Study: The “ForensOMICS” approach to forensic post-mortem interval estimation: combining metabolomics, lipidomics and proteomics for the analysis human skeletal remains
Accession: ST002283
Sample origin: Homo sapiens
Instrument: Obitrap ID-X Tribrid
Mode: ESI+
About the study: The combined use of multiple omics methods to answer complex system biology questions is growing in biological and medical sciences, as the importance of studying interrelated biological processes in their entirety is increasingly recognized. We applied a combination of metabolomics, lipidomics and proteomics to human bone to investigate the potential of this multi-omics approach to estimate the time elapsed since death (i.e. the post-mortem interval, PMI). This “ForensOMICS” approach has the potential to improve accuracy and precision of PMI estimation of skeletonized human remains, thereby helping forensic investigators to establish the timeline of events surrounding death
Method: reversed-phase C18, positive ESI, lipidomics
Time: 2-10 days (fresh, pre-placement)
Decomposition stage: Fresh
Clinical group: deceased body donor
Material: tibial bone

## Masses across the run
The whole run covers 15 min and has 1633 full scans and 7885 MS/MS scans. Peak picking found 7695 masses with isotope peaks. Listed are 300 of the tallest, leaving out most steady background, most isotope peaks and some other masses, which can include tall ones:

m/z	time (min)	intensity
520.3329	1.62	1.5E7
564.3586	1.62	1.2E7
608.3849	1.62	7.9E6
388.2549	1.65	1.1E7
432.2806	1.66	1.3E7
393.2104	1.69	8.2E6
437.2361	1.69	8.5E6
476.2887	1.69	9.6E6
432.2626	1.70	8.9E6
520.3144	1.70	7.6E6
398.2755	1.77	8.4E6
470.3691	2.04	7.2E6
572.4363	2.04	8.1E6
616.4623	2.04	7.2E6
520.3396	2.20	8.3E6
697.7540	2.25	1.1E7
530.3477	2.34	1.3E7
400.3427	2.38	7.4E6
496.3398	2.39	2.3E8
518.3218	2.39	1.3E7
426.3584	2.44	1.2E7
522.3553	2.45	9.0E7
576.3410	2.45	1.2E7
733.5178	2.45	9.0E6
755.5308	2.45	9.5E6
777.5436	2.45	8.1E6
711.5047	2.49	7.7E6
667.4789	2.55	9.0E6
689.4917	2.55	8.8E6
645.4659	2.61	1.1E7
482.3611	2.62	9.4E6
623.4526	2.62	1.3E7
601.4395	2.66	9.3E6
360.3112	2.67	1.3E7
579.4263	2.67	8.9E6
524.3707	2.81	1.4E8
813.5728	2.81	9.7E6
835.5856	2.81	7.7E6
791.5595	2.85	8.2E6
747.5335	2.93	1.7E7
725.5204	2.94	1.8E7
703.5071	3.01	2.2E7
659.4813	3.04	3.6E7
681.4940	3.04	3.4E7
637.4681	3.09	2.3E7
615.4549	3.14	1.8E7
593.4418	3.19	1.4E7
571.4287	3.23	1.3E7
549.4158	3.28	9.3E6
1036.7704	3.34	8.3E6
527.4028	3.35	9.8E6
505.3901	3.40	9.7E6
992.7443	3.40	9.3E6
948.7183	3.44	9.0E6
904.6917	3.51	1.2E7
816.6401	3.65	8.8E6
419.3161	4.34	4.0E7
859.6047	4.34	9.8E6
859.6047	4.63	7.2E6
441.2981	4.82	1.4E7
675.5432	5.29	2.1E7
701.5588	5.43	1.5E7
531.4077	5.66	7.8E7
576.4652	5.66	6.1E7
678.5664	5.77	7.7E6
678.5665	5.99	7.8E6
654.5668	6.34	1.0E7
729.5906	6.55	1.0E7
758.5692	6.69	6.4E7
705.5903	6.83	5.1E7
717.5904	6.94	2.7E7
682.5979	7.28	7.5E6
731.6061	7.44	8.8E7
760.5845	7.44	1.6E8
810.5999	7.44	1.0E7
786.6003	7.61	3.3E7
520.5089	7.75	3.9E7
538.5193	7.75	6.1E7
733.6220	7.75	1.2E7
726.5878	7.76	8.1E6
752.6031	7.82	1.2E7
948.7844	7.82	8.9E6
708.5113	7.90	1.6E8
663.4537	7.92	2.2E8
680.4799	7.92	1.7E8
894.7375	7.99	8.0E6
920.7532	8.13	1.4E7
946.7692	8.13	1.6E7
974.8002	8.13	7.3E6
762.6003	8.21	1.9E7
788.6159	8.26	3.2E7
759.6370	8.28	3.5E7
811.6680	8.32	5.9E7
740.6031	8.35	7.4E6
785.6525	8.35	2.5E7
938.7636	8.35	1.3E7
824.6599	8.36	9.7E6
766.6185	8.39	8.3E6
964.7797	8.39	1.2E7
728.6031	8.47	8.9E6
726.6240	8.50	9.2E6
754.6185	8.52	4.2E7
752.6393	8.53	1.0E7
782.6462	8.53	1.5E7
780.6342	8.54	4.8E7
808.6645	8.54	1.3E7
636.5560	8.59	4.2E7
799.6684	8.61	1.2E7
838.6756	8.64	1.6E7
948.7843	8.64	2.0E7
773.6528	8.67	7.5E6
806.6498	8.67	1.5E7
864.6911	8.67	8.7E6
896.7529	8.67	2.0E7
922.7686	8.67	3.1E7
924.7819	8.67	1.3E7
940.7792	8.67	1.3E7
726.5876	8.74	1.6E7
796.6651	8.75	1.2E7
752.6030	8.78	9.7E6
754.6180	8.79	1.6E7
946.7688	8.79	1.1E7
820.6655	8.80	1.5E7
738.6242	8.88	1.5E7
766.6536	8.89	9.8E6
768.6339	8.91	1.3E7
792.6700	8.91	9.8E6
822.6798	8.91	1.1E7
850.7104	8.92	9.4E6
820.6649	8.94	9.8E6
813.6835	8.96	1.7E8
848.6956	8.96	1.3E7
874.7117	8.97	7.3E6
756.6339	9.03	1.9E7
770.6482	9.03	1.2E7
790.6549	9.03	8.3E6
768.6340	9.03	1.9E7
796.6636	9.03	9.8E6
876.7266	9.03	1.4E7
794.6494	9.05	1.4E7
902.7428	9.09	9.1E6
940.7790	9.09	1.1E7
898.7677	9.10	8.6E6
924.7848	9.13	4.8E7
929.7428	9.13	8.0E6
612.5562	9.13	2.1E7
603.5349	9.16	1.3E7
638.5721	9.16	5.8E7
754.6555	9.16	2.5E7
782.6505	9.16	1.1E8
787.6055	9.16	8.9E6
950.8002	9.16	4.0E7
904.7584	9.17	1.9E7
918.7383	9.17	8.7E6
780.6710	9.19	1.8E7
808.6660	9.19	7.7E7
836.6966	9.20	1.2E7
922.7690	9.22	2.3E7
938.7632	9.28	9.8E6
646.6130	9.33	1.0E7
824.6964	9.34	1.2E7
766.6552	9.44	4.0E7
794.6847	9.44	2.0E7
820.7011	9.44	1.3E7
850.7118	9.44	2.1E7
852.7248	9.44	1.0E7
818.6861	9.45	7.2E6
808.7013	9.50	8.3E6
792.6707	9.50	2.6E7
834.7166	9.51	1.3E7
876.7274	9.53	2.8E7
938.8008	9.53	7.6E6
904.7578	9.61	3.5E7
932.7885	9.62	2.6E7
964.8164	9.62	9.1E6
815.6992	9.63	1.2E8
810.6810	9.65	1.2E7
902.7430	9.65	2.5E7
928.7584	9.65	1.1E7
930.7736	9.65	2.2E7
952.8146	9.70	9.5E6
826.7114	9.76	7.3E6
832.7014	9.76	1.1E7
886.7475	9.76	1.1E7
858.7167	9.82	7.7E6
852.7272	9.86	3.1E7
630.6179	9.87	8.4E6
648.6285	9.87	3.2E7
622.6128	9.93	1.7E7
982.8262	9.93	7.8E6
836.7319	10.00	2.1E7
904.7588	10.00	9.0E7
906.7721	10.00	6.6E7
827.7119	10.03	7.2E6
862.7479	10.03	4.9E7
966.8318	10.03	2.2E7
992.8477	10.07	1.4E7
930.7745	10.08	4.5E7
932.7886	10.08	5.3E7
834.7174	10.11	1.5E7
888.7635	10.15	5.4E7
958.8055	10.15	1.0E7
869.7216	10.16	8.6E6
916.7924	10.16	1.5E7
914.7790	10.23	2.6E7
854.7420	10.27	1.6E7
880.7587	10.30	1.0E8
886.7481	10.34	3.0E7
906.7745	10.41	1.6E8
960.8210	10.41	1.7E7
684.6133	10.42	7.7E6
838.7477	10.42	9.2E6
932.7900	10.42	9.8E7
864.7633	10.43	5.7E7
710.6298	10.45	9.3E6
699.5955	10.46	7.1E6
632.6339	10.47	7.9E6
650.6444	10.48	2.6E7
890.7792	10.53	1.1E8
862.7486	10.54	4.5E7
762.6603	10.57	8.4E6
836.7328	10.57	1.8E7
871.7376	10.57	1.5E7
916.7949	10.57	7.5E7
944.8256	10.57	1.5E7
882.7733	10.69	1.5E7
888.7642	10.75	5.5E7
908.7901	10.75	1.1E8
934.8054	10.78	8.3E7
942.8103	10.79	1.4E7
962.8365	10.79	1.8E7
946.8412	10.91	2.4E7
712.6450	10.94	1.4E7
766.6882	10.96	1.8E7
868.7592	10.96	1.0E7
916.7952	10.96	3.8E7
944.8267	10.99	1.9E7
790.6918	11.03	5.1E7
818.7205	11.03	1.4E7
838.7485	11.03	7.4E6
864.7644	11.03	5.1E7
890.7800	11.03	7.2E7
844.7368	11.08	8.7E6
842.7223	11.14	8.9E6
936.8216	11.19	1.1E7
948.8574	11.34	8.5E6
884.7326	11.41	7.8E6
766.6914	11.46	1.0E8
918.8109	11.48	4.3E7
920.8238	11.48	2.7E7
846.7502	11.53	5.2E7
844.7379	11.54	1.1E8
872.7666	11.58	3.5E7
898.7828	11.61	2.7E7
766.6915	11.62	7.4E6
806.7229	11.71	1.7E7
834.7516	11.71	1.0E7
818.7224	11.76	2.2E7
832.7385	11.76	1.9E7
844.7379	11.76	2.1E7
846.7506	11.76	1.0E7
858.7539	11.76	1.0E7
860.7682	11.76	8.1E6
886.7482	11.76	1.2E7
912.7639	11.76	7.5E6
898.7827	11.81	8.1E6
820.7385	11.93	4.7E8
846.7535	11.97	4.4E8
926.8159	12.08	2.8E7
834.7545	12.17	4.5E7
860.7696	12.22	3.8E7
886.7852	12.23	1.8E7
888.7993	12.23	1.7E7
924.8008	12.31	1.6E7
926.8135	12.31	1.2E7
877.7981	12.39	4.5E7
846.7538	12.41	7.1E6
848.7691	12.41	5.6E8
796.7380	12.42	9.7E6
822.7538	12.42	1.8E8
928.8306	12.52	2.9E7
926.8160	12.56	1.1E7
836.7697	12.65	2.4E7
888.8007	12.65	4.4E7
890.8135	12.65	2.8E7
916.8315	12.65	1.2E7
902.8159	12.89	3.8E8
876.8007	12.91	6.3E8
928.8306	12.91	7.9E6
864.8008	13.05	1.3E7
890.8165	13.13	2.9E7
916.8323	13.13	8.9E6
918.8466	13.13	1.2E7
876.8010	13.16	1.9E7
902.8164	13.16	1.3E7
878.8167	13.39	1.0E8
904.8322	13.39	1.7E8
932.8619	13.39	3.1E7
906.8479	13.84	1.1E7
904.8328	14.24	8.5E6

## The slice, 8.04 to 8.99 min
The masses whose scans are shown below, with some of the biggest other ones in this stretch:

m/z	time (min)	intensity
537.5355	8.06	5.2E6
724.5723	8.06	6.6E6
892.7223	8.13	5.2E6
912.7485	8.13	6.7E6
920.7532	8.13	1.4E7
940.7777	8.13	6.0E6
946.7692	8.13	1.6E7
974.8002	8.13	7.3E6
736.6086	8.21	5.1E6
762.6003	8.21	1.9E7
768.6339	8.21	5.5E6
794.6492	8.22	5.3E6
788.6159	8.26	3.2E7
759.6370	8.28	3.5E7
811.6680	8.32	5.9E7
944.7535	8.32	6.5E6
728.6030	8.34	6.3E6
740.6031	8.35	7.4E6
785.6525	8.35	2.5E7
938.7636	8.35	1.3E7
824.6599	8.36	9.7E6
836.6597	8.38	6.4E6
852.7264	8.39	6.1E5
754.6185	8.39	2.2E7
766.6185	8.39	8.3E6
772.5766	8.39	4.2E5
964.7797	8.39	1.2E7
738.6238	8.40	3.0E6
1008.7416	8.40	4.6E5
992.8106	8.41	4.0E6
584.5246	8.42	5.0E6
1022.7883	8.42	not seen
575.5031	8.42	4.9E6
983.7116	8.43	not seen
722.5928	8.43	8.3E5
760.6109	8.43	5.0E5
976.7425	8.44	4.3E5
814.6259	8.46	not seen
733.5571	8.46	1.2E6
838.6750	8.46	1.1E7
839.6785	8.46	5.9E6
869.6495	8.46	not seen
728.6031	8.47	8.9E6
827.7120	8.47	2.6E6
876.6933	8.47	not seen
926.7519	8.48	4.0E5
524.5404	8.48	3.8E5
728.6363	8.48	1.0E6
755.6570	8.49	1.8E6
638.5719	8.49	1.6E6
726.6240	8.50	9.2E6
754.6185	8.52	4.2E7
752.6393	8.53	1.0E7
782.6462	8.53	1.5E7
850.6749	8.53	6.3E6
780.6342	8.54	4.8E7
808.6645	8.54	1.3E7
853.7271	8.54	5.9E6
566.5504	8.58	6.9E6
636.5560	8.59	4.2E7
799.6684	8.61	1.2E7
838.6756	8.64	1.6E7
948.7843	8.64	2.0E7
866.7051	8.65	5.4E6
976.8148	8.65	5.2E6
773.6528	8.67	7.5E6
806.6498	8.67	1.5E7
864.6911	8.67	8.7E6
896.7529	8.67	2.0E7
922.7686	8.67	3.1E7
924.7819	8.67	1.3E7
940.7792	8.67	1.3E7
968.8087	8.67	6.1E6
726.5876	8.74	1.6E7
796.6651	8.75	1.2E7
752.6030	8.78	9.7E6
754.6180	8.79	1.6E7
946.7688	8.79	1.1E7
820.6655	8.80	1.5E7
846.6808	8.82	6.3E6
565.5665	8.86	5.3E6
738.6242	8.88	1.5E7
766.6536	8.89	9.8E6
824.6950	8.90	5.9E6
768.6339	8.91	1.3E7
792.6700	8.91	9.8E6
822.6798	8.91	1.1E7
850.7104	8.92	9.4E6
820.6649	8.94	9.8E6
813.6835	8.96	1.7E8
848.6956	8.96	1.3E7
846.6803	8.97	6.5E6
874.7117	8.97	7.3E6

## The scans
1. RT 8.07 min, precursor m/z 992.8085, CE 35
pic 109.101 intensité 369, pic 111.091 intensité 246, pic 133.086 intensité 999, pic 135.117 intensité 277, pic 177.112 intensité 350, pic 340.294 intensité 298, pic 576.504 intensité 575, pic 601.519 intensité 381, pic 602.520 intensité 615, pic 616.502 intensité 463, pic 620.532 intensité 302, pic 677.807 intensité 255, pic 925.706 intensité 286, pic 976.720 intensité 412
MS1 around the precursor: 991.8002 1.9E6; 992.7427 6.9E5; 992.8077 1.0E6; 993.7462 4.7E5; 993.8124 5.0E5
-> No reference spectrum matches. No confident formula. Fragments with one fitting formula: 135.117 C10H15+, 133.086 C6H13O3+, 111.091 C6H11N2+, 109.101 C8H13+. Commonly read as 133.086 (polyethylene glycol unit), though other structures fit.

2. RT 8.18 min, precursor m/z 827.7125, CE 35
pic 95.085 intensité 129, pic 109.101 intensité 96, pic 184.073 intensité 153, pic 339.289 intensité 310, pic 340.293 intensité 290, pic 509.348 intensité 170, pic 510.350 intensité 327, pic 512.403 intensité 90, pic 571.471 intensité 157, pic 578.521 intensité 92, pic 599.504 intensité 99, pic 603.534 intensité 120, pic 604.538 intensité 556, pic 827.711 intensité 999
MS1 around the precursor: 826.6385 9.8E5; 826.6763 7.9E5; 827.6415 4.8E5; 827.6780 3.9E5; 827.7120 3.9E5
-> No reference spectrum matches. No confident formula. Fragments with one fitting formula: 109.101 C8H13+, 95.085 C7H11+. The spectrum may be mixed.

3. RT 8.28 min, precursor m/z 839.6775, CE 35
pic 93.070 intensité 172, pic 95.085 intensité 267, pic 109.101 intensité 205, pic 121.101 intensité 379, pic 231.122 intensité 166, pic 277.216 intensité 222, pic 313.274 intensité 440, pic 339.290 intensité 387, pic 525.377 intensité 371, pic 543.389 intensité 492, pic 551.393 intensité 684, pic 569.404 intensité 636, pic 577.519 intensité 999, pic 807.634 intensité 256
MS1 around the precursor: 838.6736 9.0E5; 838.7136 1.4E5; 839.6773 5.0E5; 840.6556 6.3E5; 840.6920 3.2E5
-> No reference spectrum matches. No confident formula. Fragments with one fitting formula: 121.101 C9H13+, 109.101 C8H13+, 95.085 C7H11+, 93.070 C7H9+.

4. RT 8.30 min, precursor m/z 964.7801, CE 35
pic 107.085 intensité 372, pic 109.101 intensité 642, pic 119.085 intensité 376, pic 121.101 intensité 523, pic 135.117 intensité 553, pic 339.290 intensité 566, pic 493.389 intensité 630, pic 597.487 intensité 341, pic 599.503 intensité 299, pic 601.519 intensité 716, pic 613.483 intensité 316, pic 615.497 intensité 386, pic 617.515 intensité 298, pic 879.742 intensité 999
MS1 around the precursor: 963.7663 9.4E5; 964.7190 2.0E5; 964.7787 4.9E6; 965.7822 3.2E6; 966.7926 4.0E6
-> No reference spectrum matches. No confident formula. Fragments with one fitting formula: 135.117 C10H15+, 121.101 C9H13+, 119.085 C9H11+, 109.101 C8H13+, 107.085 C8H11+.

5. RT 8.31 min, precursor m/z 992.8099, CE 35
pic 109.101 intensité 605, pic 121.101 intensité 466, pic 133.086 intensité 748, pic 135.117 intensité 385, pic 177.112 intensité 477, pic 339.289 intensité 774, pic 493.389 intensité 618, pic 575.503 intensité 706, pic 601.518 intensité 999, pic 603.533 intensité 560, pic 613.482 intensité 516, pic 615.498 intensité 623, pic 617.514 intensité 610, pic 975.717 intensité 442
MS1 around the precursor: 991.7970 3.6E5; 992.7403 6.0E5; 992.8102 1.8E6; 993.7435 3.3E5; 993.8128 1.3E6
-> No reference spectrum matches. No confident formula. Fragments with one fitting formula: 135.117 C10H15+, 133.086 C6H13O3+, 121.101 C9H13+, 109.101 C8H13+. Commonly read as 133.086 (polyethylene glycol unit), though other structures fit.

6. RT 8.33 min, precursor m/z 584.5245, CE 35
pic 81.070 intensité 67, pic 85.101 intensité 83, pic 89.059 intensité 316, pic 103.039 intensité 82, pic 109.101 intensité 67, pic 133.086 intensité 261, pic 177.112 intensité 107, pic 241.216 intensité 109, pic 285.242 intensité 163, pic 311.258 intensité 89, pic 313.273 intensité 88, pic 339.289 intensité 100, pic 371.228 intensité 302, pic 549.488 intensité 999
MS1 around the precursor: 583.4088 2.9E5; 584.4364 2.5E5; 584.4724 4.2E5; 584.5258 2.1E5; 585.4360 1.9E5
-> Likely formula C35H66O5 ([M+NH4]+, ion C35H70NO5+). Likely class: Glycerolipids.
Annotated peaks: 549.488 C35H65O4+ (loss of H2O + NH3); 339.289 C21H39O3+; 313.273 C19H37O3+; 311.258 C19H35O3+; 285.242 C17H33O3+; 241.216 C15H29O2+; 109.101 C8H13+; 103.039 C4H7O3+; 85.101 C6H13+; 81.070 C6H9+

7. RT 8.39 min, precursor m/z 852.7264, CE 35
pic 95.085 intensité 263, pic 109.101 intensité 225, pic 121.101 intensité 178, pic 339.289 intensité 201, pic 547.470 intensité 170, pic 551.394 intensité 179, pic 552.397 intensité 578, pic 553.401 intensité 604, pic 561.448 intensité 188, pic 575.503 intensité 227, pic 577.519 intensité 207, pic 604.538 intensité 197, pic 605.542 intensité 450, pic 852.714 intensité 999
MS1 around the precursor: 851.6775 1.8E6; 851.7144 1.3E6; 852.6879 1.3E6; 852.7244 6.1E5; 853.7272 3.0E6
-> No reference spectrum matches. No confident formula. Fragments with one fitting formula: 121.101 C9H13+, 109.101 C8H13+, 95.085 C7H11+. The spectrum may be mixed.

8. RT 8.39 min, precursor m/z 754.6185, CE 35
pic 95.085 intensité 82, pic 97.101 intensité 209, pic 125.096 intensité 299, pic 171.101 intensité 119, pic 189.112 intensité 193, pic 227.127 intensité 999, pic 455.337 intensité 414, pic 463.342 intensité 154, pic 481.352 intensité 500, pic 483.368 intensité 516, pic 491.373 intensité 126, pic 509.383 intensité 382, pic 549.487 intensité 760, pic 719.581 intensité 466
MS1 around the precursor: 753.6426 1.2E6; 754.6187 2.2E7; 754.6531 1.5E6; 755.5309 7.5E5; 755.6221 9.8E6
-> The ion is C44H84NO8+.
Annotated peaks: 719.581 C44H79O7+ (loss of H2O + NH3); 549.487 C35H65O4+; 509.383 C30H53O6+; 483.368 C28H51O6+; 481.352 C28H49O6+; 455.337 C26H47O6+; 227.127 C12H19O4+; 189.112 C9H17O4+; 171.101 C9H15O3+; 125.096 C8H13O+; 97.101 C7H13+; 95.085 C7H11+

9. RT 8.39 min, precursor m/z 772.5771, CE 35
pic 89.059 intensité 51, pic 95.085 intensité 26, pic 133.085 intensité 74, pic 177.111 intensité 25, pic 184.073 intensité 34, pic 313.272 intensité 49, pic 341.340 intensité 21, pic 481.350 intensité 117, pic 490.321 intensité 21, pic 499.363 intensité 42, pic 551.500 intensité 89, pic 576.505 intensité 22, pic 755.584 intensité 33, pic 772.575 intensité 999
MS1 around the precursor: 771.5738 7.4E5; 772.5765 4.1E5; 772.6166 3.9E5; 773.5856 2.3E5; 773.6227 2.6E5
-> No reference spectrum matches. No confident formula. Fragments with one fitting formula: 133.085 C6H13O3+, 95.085 C7H11+, 89.059 C4H9O2+. Commonly read as 133.085 (polyethylene glycol unit), 89.059 (polyethylene glycol unit), though other structures fit.

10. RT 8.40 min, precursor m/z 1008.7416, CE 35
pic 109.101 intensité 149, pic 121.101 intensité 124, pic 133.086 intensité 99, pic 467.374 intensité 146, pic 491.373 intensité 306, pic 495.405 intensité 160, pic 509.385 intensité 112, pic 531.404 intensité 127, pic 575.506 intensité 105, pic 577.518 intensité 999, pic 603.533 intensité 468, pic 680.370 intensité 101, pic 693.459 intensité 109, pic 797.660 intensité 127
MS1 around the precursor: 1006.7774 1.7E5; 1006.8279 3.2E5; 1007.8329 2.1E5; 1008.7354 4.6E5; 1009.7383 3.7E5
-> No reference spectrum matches. No confident formula. Fragments with one fitting formula: 133.086 C6H13O3+, 121.101 C9H13+, 109.101 C8H13+.

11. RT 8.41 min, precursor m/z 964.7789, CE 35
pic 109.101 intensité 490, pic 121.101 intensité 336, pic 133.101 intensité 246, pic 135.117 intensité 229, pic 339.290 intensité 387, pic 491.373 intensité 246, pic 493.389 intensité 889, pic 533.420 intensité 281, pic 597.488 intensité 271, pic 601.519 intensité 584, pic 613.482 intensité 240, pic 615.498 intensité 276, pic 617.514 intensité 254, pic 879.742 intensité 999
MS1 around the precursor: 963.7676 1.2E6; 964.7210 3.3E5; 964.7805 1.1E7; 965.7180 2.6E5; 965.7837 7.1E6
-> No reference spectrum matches. No confident formula. Fragments with one fitting formula: 135.117 C10H15+, 133.101 C10H13+, 121.101 C9H13+, 109.101 C8H13+.

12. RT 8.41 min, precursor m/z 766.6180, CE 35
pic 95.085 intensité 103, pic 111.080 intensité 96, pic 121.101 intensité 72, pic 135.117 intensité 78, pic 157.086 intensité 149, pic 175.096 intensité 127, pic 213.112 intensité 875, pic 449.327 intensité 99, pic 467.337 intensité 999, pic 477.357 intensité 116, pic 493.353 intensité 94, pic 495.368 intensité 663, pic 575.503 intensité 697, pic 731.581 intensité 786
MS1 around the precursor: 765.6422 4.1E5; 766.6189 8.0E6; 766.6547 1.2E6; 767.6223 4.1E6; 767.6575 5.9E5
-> Likely formula C45H80O8 ([M+NH4]+, ion C45H84NO8+).
Annotated peaks: 731.581 C45H79O7+ (loss of H2O + NH3); 575.503 C37H67O4+; 495.368 C29H51O6+; 493.353 C29H49O6+; 477.357 C29H49O5+; 467.337 C27H47O6+; 449.327 C27H45O5+; 213.112 C11H17O4+; 175.096 C8H15O4+; 157.086 C8H13O3+; 135.117 C10H15+; 121.101 C9H13+; 111.080 C7H11O+; 95.085 C7H11+

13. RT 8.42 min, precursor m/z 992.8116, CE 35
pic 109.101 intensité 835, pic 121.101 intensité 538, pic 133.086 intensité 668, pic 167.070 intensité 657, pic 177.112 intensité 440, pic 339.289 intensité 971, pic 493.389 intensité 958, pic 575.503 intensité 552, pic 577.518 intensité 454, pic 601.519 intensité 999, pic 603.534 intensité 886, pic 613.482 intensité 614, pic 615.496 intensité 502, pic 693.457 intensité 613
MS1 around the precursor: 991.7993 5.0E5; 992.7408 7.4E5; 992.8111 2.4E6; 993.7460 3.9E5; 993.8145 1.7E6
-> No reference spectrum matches. No confident formula. Fragments with one fitting formula: 133.086 C6H13O3+, 121.101 C9H13+, 109.101 C8H13+. Commonly read as 133.086 (polyethylene glycol unit), though other structures fit.

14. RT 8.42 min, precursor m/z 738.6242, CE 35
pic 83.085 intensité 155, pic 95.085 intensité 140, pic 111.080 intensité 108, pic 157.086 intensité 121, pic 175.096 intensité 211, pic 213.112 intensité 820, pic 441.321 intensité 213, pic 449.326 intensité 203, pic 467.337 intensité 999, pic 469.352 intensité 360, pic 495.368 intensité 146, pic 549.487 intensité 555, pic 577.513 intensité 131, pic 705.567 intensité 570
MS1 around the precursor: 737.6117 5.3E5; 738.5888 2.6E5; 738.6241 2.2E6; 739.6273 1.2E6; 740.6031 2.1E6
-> Ion formula probably C44H84NO7+. This ion alone may not settle the call.
Annotated peaks: 549.487 C35H65O4+; 495.368 C29H51O6+; 469.352 C27H49O6+; 467.337 C27H47O6+; 441.321 C25H45O6+; 213.112 C11H17O4+; 175.096 C8H15O4+; 157.086 C8H13O3+; 111.080 C7H11O+; 95.085 C7H11+; 83.085 C6H11+

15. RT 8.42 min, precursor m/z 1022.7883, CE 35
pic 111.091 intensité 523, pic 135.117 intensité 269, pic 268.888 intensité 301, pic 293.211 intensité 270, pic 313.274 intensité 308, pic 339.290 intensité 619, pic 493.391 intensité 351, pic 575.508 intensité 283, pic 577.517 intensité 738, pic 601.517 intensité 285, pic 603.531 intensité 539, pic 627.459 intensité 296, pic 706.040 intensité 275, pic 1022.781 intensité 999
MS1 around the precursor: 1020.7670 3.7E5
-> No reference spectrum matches. No confident formula. Fragments with one fitting formula: 135.117 C10H15+, 111.091 C6H11N2+.

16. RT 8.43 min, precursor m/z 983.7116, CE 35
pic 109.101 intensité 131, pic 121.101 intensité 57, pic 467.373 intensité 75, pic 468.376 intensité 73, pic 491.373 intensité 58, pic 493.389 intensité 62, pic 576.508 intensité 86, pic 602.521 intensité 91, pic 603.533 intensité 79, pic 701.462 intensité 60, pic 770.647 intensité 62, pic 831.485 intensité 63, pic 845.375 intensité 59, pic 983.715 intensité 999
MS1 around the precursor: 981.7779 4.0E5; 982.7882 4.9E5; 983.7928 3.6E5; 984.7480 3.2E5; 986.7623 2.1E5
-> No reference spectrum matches. No confident formula. Fragments with one fitting formula: 121.101 C9H13+, 109.101 C8H13+.

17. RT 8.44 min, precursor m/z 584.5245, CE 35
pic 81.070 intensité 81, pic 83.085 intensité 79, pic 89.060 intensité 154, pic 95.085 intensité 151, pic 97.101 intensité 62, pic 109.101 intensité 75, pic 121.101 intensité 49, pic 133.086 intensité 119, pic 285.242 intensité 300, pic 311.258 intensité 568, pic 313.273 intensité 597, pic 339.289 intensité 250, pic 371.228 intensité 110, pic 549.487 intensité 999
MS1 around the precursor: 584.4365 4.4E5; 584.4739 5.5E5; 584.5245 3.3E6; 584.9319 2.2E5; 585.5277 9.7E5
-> Level 3: DG 32:1 | C35H66O5 | [M+NH4]+.
Annotated peaks: 549.487 C35H65O4+ (loss of H2O + NH3); 339.289 C21H39O3+; 313.273 C19H37O3+; 311.258 C19H35O3+; 285.242 C17H33O3+; 121.101 C9H13+; 109.101 C8H13+; 97.101 C7H13+; 95.085 C7H11+; 83.085 C6H11+; 81.070 C6H9+

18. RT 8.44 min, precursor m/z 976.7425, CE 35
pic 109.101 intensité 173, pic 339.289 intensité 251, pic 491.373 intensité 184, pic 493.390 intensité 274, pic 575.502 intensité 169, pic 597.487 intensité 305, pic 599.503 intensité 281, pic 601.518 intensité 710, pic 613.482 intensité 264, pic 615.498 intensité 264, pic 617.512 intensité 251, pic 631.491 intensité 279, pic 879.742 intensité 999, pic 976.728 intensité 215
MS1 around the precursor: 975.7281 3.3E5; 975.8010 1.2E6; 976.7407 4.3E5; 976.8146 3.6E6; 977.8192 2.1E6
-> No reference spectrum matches. No confident formula. Fragments with one fitting formula: 109.101 C8H13+. The spectrum may be mixed.

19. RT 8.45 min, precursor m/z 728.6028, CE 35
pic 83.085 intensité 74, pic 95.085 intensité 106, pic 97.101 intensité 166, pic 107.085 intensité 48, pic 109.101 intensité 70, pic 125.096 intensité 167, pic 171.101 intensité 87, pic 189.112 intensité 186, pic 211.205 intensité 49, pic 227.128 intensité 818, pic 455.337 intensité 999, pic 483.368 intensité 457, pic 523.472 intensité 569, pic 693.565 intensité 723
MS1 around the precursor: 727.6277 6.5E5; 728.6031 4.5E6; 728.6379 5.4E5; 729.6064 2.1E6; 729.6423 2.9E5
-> Ion formula probably C42H82NO8+.
Annotated peaks: 693.565 C42H77O7+ (loss of H2O + NH3); 523.472 C33H63O4+; 483.368 C28H51O6+; 455.337 C26H47O6+; 227.128 C12H19O4+; 211.205 C14H27O+; 189.112 C9H17O4+; 171.101 C9H15O3+; 125.096 C8H13O+; 109.101 C8H13+; 107.085 C8H11+; 97.101 C7H13+; 95.085 C7H11+; 83.085 C6H11+

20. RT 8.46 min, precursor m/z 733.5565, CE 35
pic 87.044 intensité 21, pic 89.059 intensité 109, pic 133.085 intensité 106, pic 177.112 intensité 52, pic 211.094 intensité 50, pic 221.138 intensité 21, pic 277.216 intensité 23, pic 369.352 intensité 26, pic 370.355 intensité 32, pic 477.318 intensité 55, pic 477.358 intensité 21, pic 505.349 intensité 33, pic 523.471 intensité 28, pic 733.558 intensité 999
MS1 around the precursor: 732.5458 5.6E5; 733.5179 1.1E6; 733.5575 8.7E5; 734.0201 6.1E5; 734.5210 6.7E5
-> Ion formula probably C42H78NaO8+. The spectrum may be mixed.
Annotated peaks: 733.558 C42H78NaO8+ precursor; 523.471 C33H63O4+; 505.349 C28H50NaO6+; 477.358 C29H49O5+; 477.318 C26H46NaO6+; 369.352 C27H45+; 277.216 C18H29O2+; 211.094 C9H16NaO4+; 87.044 C4H7O2+

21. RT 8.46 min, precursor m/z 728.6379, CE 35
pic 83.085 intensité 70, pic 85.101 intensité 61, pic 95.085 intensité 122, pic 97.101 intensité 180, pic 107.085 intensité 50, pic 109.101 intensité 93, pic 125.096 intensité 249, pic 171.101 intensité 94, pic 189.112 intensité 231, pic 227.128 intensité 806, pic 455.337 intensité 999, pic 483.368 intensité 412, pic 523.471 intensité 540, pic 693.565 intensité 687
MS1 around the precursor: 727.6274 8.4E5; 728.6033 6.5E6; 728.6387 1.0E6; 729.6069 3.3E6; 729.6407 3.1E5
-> Ion formula probably C43H86NO7+. The spectrum may be mixed.
Annotated peaks: 523.471 C33H63O4+; 227.128 C12H19O4+; 189.112 C9H17O4+; 171.101 C9H15O3+; 125.096 C8H13O+; 109.101 C8H13+; 107.085 C8H11+; 97.101 C7H13+; 95.085 C7H11+; 85.101 C6H13+; 83.085 C6H11+

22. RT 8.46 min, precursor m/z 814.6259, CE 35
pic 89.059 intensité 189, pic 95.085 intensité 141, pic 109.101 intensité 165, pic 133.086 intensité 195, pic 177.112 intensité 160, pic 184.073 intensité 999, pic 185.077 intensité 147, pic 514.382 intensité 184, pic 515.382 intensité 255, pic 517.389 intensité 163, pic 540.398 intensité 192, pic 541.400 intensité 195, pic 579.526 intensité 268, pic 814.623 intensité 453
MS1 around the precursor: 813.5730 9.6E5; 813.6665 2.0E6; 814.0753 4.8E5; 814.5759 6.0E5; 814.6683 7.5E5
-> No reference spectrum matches. No confident formula. Fragments with one fitting formula: 133.086 C6H13O3+, 109.101 C8H13+, 95.085 C7H11+, 89.059 C4H9O2+. Commonly read as 133.086 (polyethylene glycol unit), 89.059 (polyethylene glycol unit), though other structures fit.

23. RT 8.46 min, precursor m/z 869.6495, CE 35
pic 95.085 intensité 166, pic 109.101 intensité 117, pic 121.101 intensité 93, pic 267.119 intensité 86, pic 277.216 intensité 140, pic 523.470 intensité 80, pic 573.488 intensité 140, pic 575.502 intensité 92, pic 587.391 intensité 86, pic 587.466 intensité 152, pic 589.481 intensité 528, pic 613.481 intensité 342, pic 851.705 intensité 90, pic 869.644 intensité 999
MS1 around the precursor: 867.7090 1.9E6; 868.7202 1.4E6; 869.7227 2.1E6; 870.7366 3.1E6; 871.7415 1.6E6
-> Likely formula C51H90O9 ([M+Na]+, ion C51H90NaO9+).
Annotated peaks: 869.644 C51H90NaO9+ precursor; 573.488 C37H65O4+; 277.216 C18H29O2+; 267.119 C12H20NaO5+; 121.101 C9H13+; 109.101 C8H13+; 95.085 C7H11+

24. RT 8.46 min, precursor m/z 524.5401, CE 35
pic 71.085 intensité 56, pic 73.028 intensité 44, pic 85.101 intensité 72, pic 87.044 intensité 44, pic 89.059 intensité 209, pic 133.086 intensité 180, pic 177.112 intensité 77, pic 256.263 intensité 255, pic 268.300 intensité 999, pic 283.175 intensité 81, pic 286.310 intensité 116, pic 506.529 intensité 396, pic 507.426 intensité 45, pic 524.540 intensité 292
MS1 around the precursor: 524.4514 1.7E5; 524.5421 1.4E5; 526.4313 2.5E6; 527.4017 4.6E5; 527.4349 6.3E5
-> Likely formula C34H69NO2 ([M+H]+, ion C34H70NO2+). A better scan would help confirm this. The spectrum may be mixed.
Annotated peaks: 524.540 C34H70NO2+ precursor; 506.529 C34H68NO+ (loss of H2O); 286.310 C18H40NO+; 268.300 C18H38N+; 256.263 C16H34NO+; 87.044 C4H7O2+; 85.101 C6H13+; 73.028 C3H5O2+; 71.085 C5H11+

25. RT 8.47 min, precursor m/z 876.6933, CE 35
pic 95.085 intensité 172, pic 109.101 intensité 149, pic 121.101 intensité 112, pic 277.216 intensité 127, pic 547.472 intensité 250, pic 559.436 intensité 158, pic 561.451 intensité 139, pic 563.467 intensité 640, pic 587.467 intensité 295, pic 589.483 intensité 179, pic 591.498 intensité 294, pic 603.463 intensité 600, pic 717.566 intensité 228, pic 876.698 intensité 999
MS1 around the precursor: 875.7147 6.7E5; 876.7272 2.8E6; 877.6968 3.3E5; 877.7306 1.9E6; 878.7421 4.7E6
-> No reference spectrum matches. No confident formula. Fragments with one fitting formula: 121.101 C9H13+, 109.101 C8H13+, 95.085 C7H11+.

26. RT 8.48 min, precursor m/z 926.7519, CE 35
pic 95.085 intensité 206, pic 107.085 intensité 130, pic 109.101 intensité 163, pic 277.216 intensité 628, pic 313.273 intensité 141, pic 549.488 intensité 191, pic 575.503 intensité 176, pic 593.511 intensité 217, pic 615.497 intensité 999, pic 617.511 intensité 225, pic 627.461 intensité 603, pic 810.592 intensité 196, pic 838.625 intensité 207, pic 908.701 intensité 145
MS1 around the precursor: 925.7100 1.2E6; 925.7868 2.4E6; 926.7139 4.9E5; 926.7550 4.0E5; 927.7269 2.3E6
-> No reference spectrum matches. No confident formula. Fragments with one fitting formula: 109.101 C8H13+, 107.085 C8H11+, 95.085 C7H11+. The spectrum may be mixed.

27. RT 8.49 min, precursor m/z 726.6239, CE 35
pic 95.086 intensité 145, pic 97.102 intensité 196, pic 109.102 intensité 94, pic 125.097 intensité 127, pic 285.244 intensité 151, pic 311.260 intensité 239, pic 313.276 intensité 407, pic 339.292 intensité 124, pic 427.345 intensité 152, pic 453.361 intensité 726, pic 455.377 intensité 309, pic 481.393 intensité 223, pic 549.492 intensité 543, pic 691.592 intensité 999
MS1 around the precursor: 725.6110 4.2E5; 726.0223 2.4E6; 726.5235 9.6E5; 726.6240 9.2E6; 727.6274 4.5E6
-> Ion formula probably C43H84NO7+.

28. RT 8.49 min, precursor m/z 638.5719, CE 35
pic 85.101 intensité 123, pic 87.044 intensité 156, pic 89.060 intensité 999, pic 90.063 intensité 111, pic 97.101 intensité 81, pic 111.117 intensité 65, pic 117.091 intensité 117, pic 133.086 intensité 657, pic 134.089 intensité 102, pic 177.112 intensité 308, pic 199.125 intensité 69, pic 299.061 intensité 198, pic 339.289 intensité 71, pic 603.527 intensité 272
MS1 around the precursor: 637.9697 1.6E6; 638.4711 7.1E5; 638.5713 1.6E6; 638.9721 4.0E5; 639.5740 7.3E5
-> Likely formula C39H72O5 ([M+NH4]+, ion C39H76NO5+). The spectrum may be mixed.
Annotated peaks: 339.289 C21H39O3+; 117.091 C6H13O2+; 111.117 C8H15+; 97.101 C7H13+; 87.044 C4H7O2+; 85.101 C6H13+

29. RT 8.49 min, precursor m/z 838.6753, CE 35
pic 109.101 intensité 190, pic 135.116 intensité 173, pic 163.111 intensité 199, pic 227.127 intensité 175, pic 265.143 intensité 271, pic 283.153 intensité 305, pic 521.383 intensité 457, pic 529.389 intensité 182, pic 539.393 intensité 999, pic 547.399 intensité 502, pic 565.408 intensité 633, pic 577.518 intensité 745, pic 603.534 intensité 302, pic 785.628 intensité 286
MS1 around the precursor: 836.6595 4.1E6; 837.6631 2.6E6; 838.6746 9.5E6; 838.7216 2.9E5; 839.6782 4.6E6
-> Ion formula probably C49H92NO9+.
Annotated peaks: 785.628 C49H85O7+ (loss of 2 H2O + NH3); 603.534 C39H71O4+; 577.518 C37H69O4+; 565.408 C33H57O7+; 539.393 C31H55O7+; 521.383 C31H53O6+; 283.153 C15H23O5+; 265.143 C15H21O4+; 227.127 C12H19O4+; 163.111 C11H15O+; 135.116 C10H15+; 109.101 C8H13+

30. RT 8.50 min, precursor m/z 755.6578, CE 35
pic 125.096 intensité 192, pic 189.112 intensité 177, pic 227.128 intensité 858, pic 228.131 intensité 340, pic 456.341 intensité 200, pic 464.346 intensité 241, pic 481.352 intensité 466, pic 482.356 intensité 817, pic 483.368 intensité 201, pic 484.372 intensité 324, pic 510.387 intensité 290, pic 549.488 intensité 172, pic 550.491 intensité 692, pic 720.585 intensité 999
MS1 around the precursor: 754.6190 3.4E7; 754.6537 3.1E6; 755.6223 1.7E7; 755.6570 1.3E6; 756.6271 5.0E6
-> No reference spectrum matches. No confident formula. Fragments with one fitting formula: 125.096 C8H13O+. The spectrum may be mixed.

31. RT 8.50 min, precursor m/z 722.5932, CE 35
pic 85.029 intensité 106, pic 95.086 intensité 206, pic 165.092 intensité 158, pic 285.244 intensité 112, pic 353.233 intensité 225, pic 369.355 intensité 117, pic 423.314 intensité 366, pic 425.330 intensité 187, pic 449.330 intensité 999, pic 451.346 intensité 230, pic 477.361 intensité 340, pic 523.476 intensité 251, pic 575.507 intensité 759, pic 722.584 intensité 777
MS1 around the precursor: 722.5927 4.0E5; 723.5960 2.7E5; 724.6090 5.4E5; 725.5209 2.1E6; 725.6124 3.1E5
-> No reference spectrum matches. No confident formula. Fragments with one fitting formula: 95.086 C7H11+.

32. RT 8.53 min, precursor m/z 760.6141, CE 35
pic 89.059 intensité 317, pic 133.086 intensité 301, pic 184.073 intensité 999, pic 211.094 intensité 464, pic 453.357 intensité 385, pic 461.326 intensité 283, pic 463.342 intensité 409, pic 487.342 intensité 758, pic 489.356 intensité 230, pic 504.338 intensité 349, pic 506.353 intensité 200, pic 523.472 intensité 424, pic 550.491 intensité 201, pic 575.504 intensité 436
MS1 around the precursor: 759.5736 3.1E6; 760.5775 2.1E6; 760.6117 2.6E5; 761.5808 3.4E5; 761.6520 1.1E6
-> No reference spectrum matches. No confident formula. Fragments with one fitting formula: 133.086 C6H13O3+, 89.059 C4H9O2+. Commonly read as 133.086 (polyethylene glycol unit), 89.059 (polyethylene glycol unit), though other structures fit. The spectrum may be mixed.

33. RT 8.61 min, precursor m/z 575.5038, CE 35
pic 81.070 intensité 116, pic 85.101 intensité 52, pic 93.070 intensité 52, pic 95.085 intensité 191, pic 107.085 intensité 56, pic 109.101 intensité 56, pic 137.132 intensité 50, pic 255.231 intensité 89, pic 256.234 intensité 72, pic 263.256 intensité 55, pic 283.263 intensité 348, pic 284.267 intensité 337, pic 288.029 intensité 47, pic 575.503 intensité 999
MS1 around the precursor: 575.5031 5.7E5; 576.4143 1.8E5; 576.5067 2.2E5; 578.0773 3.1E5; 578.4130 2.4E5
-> Likely formula C37H68O5 ([M+H-H2O]+, ion C37H67O4+).
Annotated peaks: 575.503 C37H67O4+ precursor; 283.263 C18H35O2+; 255.231 C16H31O2+; 137.132 C10H17+; 109.101 C8H13+; 107.085 C8H11+; 95.085 C7H11+; 93.070 C7H9+; 85.101 C6H13+; 81.070 C6H9+

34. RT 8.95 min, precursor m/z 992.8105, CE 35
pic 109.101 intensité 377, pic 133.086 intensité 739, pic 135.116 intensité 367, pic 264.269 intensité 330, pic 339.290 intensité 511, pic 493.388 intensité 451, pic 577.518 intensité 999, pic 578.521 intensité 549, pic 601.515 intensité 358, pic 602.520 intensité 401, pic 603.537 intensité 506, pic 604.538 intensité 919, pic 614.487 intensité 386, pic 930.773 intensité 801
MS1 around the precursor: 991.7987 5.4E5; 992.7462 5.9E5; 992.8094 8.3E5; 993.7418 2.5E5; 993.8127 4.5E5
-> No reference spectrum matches. No confident formula. Fragments with one fitting formula: 135.116 C10H15+, 133.086 C6H13O3+, 109.101 C8H13+. Commonly read as 133.086 (polyethylene glycol unit), though other structures fit.

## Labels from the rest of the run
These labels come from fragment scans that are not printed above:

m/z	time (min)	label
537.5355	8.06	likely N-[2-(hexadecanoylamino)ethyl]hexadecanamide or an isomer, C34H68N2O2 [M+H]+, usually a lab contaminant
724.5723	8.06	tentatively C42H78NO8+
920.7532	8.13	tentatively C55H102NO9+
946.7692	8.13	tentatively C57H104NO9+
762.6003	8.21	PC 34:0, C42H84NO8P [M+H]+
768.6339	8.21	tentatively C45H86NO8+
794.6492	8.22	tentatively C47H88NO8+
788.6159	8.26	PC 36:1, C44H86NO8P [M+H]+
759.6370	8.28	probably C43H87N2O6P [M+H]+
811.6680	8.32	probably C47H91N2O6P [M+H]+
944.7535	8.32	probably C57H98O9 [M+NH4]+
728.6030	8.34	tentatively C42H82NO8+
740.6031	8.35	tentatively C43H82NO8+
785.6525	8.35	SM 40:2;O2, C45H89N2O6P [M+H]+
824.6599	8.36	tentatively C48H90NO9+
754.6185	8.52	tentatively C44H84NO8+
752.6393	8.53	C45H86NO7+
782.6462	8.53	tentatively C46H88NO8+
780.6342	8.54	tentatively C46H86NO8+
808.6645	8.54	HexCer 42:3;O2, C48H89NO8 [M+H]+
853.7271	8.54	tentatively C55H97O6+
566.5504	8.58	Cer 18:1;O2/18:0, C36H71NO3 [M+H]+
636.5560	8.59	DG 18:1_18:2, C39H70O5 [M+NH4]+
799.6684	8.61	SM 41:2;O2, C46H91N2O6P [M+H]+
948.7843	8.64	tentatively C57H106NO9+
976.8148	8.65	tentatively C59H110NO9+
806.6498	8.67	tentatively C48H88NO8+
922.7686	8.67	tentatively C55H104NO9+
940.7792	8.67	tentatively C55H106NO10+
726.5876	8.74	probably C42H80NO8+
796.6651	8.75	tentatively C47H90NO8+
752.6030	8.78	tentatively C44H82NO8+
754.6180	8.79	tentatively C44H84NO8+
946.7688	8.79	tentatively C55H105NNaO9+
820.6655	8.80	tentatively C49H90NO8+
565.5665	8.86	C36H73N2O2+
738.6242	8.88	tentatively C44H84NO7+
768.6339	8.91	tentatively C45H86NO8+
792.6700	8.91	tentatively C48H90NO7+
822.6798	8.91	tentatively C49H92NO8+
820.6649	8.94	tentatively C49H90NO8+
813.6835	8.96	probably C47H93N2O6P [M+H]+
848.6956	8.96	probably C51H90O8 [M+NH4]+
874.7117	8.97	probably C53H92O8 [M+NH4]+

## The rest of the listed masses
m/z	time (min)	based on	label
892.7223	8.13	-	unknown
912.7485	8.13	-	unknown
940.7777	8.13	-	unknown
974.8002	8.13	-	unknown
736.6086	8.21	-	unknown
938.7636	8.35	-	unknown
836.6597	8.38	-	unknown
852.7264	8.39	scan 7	unknown
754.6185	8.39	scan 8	C44H84NO8+
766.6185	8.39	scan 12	probably C45H80O8 [M+NH4]+
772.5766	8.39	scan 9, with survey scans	probably an isotope peak of 771.5739
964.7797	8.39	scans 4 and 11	unknown
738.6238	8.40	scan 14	tentatively C44H84NO7+
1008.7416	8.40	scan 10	unknown
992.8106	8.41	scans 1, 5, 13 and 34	unknown
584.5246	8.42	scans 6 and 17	DG 32:1, C35H66O5 [M+NH4]+
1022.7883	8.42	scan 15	unknown
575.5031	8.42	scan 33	probably C37H68O5 [M+H-H2O]+
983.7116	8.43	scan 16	unknown
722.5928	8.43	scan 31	unknown
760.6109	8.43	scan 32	unknown
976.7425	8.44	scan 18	unknown
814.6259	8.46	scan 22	unknown
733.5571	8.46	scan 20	tentatively C42H78NaO8+ (the spectrum may be mixed)
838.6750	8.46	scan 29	tentatively C49H92NO9+
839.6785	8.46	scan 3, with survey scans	probably an isotope peak of 838.6750
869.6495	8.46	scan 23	probably C51H90O9 [M+Na]+ (not in the survey scan, so doubtful)
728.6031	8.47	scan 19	tentatively C42H82NO8+
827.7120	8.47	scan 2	unknown
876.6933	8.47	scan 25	unknown
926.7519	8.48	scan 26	unknown
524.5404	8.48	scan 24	probably C34H69NO2 [M+H]+ (the spectrum may be mixed)
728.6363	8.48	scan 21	tentatively C43H86NO7+ (the spectrum may be mixed)
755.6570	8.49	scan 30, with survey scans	probably an isotope peak of 754.6531
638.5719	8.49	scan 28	probably C39H72O5 [M+NH4]+ (the spectrum may be mixed)
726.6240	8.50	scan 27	tentatively C43H84NO7+
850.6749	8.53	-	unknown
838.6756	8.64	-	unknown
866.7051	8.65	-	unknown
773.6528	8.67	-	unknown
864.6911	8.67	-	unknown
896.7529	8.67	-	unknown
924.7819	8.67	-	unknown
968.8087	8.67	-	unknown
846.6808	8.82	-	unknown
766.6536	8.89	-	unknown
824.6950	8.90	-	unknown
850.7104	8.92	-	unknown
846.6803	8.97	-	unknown